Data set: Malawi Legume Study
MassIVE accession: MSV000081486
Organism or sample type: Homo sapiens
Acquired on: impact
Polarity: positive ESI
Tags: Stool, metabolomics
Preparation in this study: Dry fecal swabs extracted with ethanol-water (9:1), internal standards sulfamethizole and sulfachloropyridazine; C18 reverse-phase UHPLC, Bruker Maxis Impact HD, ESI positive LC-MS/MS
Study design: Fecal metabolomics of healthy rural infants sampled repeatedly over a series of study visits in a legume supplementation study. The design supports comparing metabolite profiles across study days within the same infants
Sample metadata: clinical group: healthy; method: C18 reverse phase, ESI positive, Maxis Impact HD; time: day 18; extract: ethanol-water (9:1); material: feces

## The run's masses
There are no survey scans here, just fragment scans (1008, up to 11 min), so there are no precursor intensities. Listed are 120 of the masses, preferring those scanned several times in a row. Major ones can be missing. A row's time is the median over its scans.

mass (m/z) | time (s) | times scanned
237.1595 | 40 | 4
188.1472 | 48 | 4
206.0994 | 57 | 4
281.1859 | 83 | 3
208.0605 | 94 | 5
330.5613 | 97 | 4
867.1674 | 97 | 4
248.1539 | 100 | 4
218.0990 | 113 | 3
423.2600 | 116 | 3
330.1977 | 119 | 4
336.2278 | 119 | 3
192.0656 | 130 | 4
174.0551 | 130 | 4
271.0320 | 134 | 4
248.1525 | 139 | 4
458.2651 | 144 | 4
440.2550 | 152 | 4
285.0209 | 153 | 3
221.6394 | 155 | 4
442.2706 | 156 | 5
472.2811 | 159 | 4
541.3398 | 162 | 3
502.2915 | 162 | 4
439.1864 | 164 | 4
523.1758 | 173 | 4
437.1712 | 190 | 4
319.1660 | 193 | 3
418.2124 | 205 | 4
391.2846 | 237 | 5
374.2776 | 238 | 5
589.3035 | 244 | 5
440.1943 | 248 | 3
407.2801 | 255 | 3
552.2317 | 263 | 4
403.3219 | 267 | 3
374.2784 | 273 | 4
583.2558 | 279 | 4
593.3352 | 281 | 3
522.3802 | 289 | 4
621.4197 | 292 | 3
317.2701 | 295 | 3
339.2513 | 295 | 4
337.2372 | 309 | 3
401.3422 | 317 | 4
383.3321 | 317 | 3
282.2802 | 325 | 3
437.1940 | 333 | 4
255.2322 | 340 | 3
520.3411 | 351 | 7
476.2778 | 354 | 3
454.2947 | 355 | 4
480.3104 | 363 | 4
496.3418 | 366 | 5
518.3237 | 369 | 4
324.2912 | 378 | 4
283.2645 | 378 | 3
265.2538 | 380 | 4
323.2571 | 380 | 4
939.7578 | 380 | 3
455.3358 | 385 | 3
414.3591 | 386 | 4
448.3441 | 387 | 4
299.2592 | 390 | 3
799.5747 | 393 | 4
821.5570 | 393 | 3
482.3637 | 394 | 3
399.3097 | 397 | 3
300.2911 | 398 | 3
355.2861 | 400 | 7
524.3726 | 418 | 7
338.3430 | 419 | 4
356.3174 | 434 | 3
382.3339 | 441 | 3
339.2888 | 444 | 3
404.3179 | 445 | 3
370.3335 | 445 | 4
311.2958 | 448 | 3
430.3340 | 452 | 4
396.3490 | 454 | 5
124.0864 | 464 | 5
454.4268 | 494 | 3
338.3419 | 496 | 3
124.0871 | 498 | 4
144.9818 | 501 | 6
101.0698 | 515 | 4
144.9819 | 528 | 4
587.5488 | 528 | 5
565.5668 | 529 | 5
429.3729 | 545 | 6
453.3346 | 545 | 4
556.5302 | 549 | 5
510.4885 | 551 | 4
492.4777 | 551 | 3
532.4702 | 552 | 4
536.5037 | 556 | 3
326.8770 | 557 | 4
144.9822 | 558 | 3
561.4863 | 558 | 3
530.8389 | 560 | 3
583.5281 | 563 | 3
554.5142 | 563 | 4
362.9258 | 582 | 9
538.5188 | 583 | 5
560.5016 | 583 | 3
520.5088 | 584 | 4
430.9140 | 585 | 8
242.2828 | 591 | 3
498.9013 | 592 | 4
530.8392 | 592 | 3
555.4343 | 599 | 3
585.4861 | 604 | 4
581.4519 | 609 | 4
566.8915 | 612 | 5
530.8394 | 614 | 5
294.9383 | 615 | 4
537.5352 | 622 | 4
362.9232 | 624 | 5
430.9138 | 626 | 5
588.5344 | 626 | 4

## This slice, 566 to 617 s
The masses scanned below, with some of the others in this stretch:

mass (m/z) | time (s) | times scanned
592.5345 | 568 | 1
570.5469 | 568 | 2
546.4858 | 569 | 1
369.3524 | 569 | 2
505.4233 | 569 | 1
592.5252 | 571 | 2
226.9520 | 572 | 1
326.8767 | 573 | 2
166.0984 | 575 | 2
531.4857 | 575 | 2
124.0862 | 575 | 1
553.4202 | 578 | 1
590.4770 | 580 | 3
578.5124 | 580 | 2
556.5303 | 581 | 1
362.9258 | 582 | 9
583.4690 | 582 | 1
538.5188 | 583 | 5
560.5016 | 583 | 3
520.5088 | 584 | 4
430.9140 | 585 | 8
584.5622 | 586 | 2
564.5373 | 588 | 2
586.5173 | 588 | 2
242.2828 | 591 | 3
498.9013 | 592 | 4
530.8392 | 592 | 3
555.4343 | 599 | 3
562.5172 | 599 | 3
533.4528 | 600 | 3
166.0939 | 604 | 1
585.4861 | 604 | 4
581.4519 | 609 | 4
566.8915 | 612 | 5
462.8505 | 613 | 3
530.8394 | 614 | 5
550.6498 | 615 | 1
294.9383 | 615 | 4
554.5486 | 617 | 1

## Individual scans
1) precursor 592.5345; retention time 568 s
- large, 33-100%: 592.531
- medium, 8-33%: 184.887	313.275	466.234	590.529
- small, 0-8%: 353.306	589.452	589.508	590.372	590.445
Tentative composition C37H70NO4+. This scan alone may not settle the call.

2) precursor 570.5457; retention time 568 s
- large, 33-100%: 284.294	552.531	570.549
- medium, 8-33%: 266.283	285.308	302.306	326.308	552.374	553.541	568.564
A weak lead: Cer 35:0;O3, C35H71NO4, [M+H]+.

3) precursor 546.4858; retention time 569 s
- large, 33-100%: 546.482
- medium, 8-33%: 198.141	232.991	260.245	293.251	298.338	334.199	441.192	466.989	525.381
Ion formula C33H65NNaO3+; adduct and structure open. This ion alone may not settle the call.

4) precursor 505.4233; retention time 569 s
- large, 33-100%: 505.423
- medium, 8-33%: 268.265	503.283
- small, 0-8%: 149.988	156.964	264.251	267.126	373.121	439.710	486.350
Tentative composition C30H58NaO4+. This ion alone may not settle the call.

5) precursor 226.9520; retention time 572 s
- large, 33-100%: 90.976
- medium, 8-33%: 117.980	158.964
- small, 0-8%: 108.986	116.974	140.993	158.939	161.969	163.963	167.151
Reads as salt cluster ion. (p = 0.80)

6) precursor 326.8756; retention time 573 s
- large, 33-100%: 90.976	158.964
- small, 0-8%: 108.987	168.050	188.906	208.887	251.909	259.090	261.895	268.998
Likely salt cluster ion: C2H4O4Cl2F3Na3K+. (p = 0.97)

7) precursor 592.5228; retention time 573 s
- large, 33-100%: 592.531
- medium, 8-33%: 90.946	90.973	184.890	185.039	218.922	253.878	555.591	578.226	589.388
Comes out with scan 2, and the two masses fit one molecule, C35H71NO4, as [M+H]+ there and [M+Na]+ here. So this ion is probably C35H71NNaO4+.

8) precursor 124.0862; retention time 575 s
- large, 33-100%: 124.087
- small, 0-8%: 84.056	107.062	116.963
Tentative composition C6H10N3+. (p = 0.59).
Peak assignments:
m/z 124.087 C6H10N3+ (precursor)
m/z 107.062 C6H7N2+ loss of NH3
m/z 84.056 C3H6N3+ loss of C3H4
Ranked candidates for C6H9N3 [M+H]+:
benzene-1,2,4-triamine, Nc1ccc(N)c(N)c1 11%
benzene-1,3,5-triamine, Nc1cc(N)cc(N)c1 5%
something else 84%

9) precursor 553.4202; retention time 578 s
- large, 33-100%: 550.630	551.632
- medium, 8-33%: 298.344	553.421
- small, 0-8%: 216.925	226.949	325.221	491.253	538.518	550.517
Tentative composition C34H58NaO4+. This scan alone may not settle the call. Much of the strong signal is not assigned to this ion.

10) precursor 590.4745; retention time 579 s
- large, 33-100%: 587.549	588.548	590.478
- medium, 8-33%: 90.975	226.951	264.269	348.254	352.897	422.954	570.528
Tentative composition C36H64NO5+. This scan alone may not settle the call. Much of the strong signal is not assigned to this ion.

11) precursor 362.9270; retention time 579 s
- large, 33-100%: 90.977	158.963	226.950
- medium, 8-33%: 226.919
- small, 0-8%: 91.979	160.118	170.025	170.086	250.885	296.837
Reads as salt cluster ion. (p = 0.80)

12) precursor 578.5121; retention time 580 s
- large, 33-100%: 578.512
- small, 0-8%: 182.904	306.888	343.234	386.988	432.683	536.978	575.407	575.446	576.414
Ion formula C34H69NNaO4+; adduct and structure open. This ion alone may not settle the call.

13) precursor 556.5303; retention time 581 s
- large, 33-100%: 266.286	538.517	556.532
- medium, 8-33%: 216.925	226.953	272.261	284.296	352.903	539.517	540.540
A weak lead: Cer 34:0;O3, C34H69NO4, [M+H]+.

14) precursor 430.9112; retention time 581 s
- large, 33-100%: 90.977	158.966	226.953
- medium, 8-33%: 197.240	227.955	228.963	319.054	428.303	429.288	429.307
Reads as salt cluster ion. This scan alone may not settle the call. (p = 0.71)

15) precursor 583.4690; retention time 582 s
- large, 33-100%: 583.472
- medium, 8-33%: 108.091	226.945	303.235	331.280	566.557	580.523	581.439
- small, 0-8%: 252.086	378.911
Tentative composition C36H64NaO4+. This ion alone may not settle the call.

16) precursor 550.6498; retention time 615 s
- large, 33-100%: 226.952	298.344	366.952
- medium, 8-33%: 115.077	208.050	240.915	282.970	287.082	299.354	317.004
Not annotated.

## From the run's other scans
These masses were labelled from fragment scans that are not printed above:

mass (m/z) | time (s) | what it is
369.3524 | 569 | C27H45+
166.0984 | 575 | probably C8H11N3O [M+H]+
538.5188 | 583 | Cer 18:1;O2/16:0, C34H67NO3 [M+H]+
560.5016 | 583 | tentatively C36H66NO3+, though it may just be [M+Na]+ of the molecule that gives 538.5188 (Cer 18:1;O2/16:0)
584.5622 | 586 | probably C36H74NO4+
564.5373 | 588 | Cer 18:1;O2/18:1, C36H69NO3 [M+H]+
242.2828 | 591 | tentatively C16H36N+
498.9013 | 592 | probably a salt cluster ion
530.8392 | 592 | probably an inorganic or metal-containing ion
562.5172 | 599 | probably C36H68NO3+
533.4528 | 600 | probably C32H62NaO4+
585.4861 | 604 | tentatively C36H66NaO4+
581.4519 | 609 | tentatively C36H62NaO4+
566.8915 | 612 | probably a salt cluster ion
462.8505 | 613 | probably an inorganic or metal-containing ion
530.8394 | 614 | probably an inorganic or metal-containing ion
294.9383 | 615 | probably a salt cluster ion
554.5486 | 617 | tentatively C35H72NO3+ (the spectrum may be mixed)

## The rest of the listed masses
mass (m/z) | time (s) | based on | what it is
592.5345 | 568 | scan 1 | tentatively C37H70NO4+
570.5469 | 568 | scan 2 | tentatively Cer 35:0;O3, C35H71NO4 [M+H]+
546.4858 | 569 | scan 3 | probably C33H65NNaO3+
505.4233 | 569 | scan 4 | tentatively C30H58NaO4+
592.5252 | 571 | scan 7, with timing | probably [M+Na]+ of the molecule that gives 570.5469 (tentatively Cer 35:0;O3)
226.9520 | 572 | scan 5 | probably a salt cluster ion
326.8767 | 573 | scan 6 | probably a salt cluster ion
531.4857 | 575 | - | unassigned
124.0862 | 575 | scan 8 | tentatively C6H10N3+
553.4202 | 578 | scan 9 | tentatively C34H58NaO4+ (the spectrum may be mixed)
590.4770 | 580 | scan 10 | tentatively C36H64NO5+ (the spectrum may be mixed)
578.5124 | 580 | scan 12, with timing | probably [M+Na]+ of the molecule that gives 556.5303 (tentatively Cer 34:0;O3)
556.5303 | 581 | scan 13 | tentatively Cer 34:0;O3, C34H69NO4 [M+H]+
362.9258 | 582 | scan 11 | probably a salt cluster ion
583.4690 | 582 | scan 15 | tentatively C36H64NaO4+
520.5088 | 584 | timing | probably [M+H-H2O]+ of the molecule that gives 538.5188 (Cer 18:1;O2/16:0)
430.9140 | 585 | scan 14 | probably a salt cluster ion
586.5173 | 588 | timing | probably [M+Na]+ of the molecule that gives 564.5373 (Cer 18:1;O2/18:1)
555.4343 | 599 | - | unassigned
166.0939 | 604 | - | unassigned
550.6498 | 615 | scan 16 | unassigned

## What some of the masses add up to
- At 568 s, 2 masses probably come from one molecule, tentatively Cer 35:0;O3 (C35H71NO4): 570.5469 [M+H]+ and 592.5252 [M+Na]+.
- At 581 s, 2 masses probably come from one molecule, tentatively Cer 34:0;O3 (C34H69NO4): 556.5303 [M+H]+ and 578.5124 [M+Na]+.
- At 583 s, 2 masses probably come from one molecule, Cer 18:1;O2/16:0 (C34H67NO3): 538.5188 [M+H]+ and 520.5088 [M+H-H2O]+.
- At 588 s, 2 masses probably come from one molecule, Cer 18:1;O2/18:1 (C36H69NO3): 564.5373 [M+H]+ and 586.5173 [M+Na]+.